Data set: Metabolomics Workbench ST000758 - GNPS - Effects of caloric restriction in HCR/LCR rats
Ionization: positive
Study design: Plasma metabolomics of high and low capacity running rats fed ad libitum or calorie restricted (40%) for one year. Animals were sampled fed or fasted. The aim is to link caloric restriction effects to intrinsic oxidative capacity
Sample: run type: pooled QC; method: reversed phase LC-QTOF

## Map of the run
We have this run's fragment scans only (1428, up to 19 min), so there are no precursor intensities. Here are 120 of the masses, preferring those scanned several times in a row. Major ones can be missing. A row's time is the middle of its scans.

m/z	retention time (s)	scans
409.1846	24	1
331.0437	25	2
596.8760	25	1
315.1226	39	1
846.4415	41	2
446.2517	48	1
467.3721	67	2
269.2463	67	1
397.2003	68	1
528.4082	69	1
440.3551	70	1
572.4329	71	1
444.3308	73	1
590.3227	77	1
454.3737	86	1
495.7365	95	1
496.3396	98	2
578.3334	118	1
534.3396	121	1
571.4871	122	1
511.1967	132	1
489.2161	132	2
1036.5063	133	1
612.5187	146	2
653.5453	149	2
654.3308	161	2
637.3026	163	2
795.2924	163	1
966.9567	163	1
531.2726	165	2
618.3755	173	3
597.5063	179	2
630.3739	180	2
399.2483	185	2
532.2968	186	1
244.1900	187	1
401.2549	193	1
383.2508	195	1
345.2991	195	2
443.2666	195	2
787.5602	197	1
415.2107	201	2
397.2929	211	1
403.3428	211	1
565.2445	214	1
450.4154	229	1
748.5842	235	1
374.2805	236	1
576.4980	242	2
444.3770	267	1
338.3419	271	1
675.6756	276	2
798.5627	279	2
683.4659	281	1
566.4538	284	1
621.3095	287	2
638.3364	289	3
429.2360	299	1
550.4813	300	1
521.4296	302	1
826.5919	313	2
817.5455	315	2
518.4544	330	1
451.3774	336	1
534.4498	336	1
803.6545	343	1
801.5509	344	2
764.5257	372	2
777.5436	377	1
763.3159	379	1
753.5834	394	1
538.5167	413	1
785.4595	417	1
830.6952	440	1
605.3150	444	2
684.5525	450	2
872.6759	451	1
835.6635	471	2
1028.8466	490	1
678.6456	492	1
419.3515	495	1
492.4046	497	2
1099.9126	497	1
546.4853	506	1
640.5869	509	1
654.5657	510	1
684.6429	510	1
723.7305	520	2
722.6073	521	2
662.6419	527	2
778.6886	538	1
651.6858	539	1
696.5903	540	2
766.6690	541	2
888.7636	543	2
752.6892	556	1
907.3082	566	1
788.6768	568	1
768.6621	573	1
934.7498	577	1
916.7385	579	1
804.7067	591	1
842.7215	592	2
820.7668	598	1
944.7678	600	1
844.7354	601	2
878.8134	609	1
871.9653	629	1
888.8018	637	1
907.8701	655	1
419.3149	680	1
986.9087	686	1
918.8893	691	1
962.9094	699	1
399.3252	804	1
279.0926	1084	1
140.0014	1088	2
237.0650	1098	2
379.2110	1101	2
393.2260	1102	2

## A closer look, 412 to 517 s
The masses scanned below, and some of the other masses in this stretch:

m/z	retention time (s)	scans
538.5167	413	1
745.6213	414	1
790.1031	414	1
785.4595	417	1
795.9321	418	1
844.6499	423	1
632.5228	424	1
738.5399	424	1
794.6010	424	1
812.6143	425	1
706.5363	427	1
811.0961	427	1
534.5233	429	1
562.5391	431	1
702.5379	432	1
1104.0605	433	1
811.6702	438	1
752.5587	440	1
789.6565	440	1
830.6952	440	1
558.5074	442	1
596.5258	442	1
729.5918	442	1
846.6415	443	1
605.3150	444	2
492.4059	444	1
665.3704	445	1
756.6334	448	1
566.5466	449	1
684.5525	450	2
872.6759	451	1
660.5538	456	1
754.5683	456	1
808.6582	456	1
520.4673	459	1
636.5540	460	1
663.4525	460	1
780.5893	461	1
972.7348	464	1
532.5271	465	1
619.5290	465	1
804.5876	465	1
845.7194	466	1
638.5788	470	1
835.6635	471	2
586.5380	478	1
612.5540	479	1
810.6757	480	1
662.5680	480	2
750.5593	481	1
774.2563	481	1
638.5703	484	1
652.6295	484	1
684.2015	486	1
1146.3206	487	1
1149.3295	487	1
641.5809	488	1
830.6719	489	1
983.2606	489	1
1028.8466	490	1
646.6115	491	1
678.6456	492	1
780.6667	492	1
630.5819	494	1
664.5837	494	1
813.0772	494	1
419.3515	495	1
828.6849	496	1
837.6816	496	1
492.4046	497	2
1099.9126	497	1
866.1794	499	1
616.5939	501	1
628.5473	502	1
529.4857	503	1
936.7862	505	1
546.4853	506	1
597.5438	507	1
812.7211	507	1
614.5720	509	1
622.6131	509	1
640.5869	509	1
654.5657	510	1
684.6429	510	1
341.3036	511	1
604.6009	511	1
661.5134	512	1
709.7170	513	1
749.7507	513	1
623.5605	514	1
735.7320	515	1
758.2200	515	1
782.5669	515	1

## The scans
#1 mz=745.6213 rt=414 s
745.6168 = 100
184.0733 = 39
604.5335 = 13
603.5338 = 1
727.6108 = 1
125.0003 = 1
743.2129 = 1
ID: Level 3: SM 37:1;O2 | C42H85N2O6P | [M+H]+.

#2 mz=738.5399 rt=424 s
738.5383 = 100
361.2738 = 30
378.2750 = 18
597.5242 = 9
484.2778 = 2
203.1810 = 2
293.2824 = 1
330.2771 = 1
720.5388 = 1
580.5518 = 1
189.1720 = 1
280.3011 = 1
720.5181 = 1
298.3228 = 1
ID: Fragment formulas: 597.5242 C40H69O3+, 378.2750 C19H41NO4P+, 361.2738 C23H37O3+, 203.1810 C15H23+. C42H77NO7P+; most likely C42H76NO7P as [M+H]+. No structure assigned. (p = 0.99)

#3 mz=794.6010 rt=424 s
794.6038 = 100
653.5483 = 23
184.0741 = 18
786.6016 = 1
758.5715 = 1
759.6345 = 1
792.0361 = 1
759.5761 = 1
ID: Lipid: PC O-38:5 (C46H84NO7P, [M+H]+).

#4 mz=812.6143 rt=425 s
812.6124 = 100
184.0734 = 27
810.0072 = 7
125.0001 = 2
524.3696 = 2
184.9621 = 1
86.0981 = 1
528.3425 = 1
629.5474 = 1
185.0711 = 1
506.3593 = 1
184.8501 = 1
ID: Peaks explained: 524.3696 C26H55NO7P+, 184.0734 C5H15NO4P+, 125.0001 C2H6O4P+. phosphatidylcholine; PC 38:3; C46H86NO8P; [M+H]+.

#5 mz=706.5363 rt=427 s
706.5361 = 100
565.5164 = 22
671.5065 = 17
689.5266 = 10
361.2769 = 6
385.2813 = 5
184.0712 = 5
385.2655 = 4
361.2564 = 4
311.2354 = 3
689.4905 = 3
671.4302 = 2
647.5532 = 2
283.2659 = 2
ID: Losses from the precursor: C2H8NO4P to 565.5164. Fragments: 671.5065 C38H72O7P+, 565.5164 C36H69O4+. Ion formula probably C38H77NO8P+. (p = 0.75) Likely class: Glycerophospholipids.

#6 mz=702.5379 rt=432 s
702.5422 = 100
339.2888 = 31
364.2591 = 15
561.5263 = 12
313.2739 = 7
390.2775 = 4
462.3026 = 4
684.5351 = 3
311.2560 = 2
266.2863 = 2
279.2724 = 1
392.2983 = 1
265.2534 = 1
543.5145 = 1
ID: Fragment formulas: 561.5263 C37H69O3+, 364.2591 C18H39NO4P+, 339.2888 C21H39O3+. C39H77NO7P+; most likely C39H76NO7P as [M+H]+. No structure assigned. (p = 1.00)

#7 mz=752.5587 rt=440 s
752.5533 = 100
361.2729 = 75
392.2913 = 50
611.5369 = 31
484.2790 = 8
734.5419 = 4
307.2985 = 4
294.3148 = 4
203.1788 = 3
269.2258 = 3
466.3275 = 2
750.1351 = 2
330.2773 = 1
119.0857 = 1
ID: Peaks explained: 392.2913 C20H43NO4P+, 361.2729 C23H37O3+, 307.2985 C21H39O+, 294.3148 C20H40N+. Tentative: PE O-38:5 (C43H78NO7P, [M+H]+).

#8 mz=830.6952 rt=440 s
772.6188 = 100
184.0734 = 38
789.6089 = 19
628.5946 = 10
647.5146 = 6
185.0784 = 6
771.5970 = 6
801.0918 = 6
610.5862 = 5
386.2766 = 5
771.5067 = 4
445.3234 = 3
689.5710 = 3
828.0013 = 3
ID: Fragment formulas: 772.6188 C44H87NO7P+, 184.0734 C5H15NO4P+. A weak lead: PC O-40:1, C48H96NO7P, [M+H]+. (p = 0.54)

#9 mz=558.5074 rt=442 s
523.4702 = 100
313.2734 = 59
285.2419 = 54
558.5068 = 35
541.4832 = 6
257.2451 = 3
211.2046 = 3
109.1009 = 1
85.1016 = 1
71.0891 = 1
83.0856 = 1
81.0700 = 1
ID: Fragment formulas: 523.4702 C33H63O4+, 313.2734 C19H37O3+, 285.2419 C17H33O3+. Fragments are those of a diacylglycerol. Mass fits DG 14:0_16:0, C33H64O5, as [M+NH4]+.

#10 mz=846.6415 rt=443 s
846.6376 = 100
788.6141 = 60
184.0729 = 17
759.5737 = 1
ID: Probably PC O-42:7, C50H88NO7P, as [M+H]+. This scan alone may not settle the call. (p = 0.74)

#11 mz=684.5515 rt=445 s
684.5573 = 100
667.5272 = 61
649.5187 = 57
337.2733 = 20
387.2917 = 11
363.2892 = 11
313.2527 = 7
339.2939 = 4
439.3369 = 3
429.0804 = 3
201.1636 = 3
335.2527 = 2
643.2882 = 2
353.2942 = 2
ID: Fragment formulas: 667.5272 C43H71O5+, 649.5187 C43H69O4+, 337.2733 C21H37O3+. Ion formula probably C43H74NO5+.

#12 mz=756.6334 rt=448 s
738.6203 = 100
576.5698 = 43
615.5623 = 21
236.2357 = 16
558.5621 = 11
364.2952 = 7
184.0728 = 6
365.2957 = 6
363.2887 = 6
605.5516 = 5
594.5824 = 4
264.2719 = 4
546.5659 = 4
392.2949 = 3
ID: Assigned product ions: 738.6203 C44H84NO7+, 576.5698 C38H74NO2+, 558.5621 C38H72NO+. C44H86NO8+; most likely C44H85NO8 as [M+H]+. No structure assigned. (p = 0.97)

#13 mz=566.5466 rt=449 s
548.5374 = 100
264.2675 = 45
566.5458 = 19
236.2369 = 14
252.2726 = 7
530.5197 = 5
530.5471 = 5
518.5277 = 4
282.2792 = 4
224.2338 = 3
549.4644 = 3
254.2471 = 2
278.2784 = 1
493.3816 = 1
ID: Assigned product ions: 548.5374 C36H70NO2+, 264.2675 C18H34N+, 236.2369 C16H30N+. Lipid: Cer 36:1;O2 (C36H71NO3, [M+H]+).

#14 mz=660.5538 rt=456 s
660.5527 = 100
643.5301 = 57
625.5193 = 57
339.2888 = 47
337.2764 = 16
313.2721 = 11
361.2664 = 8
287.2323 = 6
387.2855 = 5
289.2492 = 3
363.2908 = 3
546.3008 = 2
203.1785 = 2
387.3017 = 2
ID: Assigned ions: 643.5301 C41H71O5+, 625.5193 C41H69O4+, 339.2888 C21H39O3+. Ion formula C41H74NO5+; adduct and structure open. (p = 1.00)

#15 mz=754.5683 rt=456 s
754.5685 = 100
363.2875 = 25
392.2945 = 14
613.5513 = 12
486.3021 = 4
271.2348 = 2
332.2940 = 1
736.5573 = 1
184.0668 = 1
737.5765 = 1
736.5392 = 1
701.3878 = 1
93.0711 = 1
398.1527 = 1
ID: Peaks explained: 363.2875 C23H39O3+, 332.2940 C22H38NO+. Tentative: PE O-38:4 (C43H80NO7P, [M+H]+). Sum composition; the individual chains are not resolved.

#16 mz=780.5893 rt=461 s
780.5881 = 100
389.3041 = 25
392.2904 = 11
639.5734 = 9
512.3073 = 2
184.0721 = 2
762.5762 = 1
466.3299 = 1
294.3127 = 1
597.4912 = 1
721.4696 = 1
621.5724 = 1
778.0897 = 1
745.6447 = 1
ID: Peaks explained: 392.2904 C20H43NO4P+, 389.3041 C25H41O3+. Ion formula C45H83NO7P+; adduct and structure open. (p = 1.00) Likely class: Glycerophospholipids.

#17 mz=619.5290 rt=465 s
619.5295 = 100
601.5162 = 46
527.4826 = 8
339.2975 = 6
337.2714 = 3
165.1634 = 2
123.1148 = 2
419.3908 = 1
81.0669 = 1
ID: Assigned ions: 601.5162 C39H69O4+, 527.4826 C36H63O2+, 165.1634 C12H21+. C39H71O5+; most likely C39H70O5 as [M+H]+. No structure assigned. (p = 0.94)

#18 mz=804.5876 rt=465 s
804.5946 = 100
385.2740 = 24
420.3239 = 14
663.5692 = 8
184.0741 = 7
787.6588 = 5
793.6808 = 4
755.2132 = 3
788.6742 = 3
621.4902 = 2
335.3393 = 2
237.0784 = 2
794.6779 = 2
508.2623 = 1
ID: Ion formula C47H83NO7P+; adduct and structure open. (p = 0.95)

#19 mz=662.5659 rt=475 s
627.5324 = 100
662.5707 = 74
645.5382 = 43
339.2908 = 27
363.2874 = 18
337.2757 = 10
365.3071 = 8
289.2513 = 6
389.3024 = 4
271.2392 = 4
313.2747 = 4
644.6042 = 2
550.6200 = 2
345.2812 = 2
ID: Peaks explained: 627.5324 C41H71O4+, 363.2874 C23H39O3+, 339.2908 C21H39O3+, 337.2757 C21H37O3+. C41H76NO5+; most likely C41H72O5 as [M+NH4]+. No structure assigned. (p = 0.99)

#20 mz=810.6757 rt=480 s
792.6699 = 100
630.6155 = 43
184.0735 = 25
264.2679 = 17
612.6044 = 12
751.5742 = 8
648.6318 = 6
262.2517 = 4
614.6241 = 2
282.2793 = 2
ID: Losses from the precursor: H2O to 792.6699, C6H12O6 to 630.6155. Assigned ions: 792.6699 C48H90NO7+, 630.6155 C42H80NO2+, 264.2679 C18H34N+. A weak lead: HexCer 42:2;O2, C48H91NO8, [M+H]+. (p = 0.55)

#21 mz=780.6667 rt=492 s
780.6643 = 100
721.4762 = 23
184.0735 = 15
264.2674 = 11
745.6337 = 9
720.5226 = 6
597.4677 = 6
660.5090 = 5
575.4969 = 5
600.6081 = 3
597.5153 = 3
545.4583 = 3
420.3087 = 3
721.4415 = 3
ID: Losses from the precursor: H2O + NH3 to 745.6337, C6H12O6 to 600.6081. No confident formula. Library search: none.

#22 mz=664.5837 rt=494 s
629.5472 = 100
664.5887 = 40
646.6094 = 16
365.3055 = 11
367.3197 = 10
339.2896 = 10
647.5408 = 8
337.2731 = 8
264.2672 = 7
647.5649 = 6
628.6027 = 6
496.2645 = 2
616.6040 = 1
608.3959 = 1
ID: Fragment formulas: 629.5472 C41H73O4+, 367.3197 C23H43O3+, 365.3055 C23H41O3+. Ion formula probably C41H78NO5+.

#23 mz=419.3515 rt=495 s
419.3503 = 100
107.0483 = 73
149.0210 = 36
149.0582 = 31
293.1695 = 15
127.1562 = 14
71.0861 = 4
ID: Ion formula C27H47O3+; adduct and structure open. This scan alone may not settle the call.

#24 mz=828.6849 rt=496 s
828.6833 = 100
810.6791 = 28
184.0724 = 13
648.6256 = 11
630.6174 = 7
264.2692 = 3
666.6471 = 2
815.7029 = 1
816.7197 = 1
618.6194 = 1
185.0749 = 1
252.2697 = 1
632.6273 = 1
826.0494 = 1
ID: Losses from the precursor: H2O to 810.6791, C6H12O6 to 648.6256. No confident formula. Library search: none. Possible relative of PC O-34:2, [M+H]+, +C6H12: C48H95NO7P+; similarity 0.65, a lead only.

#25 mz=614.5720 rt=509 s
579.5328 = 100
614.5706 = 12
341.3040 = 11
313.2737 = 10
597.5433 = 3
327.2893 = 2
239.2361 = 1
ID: Fragment formulas: 579.5328 C37H71O4+, 341.3040 C21H41O3+, 313.2737 C19H37O3+. Ion formula probably C37H76NO5+.

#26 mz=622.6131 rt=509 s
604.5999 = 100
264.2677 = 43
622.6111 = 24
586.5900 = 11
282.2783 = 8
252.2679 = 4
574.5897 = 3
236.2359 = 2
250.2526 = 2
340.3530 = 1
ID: Fragment formulas: 604.5999 C40H78NO2+, 264.2677 C18H34N+. ceramide; Cer 18:1;O2/22:0; C40H79NO3; [M+H]+.

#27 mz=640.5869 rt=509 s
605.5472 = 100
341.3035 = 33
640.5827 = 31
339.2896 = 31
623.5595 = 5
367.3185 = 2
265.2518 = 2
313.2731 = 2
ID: Assigned product ions: 605.5472 C39H73O4+, 341.3035 C21H41O3+. [M+NH4]+ of DG 18:0_18:1, C39H74O5 (rule-based lipid annotation).

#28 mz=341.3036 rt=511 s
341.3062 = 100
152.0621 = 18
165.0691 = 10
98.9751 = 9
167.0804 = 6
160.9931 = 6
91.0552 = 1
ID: Ion formula probably C21H41O3+. May be an in-source fragment.

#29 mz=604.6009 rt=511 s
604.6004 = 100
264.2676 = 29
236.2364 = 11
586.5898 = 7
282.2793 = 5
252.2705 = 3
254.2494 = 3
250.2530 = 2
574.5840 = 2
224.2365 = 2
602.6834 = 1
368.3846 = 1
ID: Comes out with scan 26, and together they fit one molecule, C40H79NO3, as [M+H]+ there and [M+H-H2O]+ here. That would make the ion C40H78NO2+.

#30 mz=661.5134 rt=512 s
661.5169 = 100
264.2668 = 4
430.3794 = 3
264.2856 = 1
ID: Comes out with scan 27, and together they fit one molecule, C39H74O5, as [M+NH4]+ there and [M+K]+ here. The ion is then C39H74KO5+.

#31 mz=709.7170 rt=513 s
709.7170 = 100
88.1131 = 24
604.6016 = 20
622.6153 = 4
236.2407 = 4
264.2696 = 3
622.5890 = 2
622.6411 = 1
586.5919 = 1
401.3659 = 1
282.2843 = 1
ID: Small ions: 88.1131 C5H14N+. Candidate ion formulas, none certain: C45H93N2O3+ 0.16. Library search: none.

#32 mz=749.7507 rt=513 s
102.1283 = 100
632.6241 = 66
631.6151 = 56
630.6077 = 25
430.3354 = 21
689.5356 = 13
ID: Small ions: 102.1283 C6H16N+. Candidate ion formulas, none certain: C48H97N2O3+ 0.11. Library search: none.

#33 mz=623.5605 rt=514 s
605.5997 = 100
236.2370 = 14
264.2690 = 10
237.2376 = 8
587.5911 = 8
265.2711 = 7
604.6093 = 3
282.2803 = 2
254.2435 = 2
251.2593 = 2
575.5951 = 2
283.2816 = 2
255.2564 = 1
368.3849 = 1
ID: Comes out with scan 27, and the two masses fit one molecule, C39H74O5, as [M+NH4]+ there and [M+H]+ here. The ion is then C39H75O5+.

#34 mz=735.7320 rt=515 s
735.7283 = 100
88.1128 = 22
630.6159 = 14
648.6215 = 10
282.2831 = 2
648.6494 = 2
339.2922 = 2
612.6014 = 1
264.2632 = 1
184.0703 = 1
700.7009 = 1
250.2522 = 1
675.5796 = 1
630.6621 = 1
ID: Small ions: 88.1128 C5H14N+. Candidate ion formulas, none certain: C47H95N2O3+ 0.21. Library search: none.

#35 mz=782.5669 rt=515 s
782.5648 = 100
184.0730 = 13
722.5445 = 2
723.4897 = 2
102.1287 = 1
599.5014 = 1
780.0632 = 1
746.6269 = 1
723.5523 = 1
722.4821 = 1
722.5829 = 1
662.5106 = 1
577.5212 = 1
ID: Losses from the precursor: C2H4O2 to 722.5445. Peaks explained: 722.5445 C42H77NO6P+, 599.5014 C39H67O4+, 577.5212 C37H69O4+, 184.0730 C5H15NO4P+, 102.1287 C6H16N+. A weak lead: PC 36:4, C44H80NO8P, [M+H]+. (p = 0.56)

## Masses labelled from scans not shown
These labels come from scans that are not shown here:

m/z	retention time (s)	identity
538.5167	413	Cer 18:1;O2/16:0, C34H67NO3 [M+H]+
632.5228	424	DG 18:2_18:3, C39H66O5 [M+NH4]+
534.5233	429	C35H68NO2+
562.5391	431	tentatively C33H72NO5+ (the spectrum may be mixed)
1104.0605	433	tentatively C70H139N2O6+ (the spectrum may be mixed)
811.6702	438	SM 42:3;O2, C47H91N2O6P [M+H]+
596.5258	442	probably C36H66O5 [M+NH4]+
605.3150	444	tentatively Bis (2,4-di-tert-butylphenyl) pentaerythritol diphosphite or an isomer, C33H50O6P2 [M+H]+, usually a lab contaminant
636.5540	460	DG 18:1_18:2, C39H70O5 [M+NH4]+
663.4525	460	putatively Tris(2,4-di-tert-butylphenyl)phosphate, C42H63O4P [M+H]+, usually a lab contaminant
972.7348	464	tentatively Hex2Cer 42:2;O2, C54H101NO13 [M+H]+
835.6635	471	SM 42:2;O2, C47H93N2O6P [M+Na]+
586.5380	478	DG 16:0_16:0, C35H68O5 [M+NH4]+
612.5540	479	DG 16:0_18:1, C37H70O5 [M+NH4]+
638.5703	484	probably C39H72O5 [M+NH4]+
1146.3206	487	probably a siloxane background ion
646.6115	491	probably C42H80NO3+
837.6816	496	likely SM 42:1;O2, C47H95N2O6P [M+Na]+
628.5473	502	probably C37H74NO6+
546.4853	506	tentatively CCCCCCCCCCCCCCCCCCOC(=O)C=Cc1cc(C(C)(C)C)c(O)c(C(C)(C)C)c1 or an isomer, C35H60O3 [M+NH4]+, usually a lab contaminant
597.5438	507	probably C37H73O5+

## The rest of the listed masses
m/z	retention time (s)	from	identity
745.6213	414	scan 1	SM 37:1;O2, C42H85N2O6P [M+H]+
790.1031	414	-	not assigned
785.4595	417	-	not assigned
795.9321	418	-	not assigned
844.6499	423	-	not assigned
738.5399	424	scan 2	probably C42H76NO7P [M+H]+
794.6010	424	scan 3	PC O-38:5, C46H84NO7P [M+H]+
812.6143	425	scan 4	PC 38:3, C46H86NO8P [M+H]+
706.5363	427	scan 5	tentatively C38H77NO8P+
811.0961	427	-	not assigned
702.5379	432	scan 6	probably C39H76NO7P [M+H]+
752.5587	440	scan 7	tentatively PE O-38:5 or an isomer, C43H78NO7P [M+H]+
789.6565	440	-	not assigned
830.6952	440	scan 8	tentatively PC O-40:1, C48H96NO7P [M+H]+
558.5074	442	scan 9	DG 14:0_16:0, C33H64O5 [M+NH4]+
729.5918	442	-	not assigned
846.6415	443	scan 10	likely PC O-42:7, C50H88NO7P [M+H]+
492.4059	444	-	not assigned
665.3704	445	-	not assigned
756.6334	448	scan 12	probably C44H85NO8 [M+H]+
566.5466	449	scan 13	Cer 36:1;O2, C36H71NO3 [M+H]+
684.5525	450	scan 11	tentatively C43H74NO5+
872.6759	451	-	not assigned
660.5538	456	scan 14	C41H74NO5+
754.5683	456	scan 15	tentatively PE O-38:4 or an isomer, C43H80NO7P [M+H]+
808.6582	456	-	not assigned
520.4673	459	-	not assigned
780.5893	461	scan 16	C45H83NO7P+
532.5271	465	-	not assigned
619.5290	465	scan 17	probably C39H70O5 [M+H]+
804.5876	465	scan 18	C47H83NO7P+
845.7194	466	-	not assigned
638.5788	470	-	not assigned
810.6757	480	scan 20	tentatively HexCer 42:2;O2, C48H91NO8 [M+H]+
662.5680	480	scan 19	probably C41H72O5 [M+NH4]+
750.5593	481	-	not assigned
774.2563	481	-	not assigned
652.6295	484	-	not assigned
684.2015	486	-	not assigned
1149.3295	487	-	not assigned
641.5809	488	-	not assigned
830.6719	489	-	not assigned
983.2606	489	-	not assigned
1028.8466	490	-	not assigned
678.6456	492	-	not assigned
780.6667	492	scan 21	not assigned
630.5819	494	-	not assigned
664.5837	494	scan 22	tentatively C41H78NO5+
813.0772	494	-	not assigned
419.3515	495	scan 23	probably C27H47O3+
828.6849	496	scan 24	not assigned
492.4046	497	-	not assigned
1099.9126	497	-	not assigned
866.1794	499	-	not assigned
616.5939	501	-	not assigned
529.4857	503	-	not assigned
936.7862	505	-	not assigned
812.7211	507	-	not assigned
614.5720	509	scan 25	tentatively C37H76NO5+
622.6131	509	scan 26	Cer 18:1;O2/22:0, C40H79NO3 [M+H]+
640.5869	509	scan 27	DG 18:0_18:1, C39H74O5 [M+NH4]+
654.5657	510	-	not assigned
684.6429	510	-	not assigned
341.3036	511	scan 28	tentatively C21H41O3+
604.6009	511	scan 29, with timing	probably [M+H-H2O]+ of the molecule that gives 622.6131 (Cer 18:1;O2/22:0)
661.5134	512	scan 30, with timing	probably [M+K]+ of the molecule that gives 640.5869 (DG 18:0_18:1)
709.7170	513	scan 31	not assigned
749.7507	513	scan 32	not assigned
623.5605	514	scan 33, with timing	probably [M+H]+ of the molecule that gives 640.5869 (DG 18:0_18:1)
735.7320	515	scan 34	not assigned
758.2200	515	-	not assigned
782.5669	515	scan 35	tentatively PC 36:4, C44H80NO8P [M+H]+

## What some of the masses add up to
- At 509 s, 2 masses probably come from one molecule, Cer 18:1;O2/22:0 (C40H79NO3): 622.6131 [M+H]+ and 604.6009 [M+H-H2O]+.
- At 509 s, 3 masses probably come from one molecule, DG 18:0_18:1 (C39H74O5): 640.5869 [M+NH4]+, 623.5605 [M+H]+ and 661.5134 [M+K]+.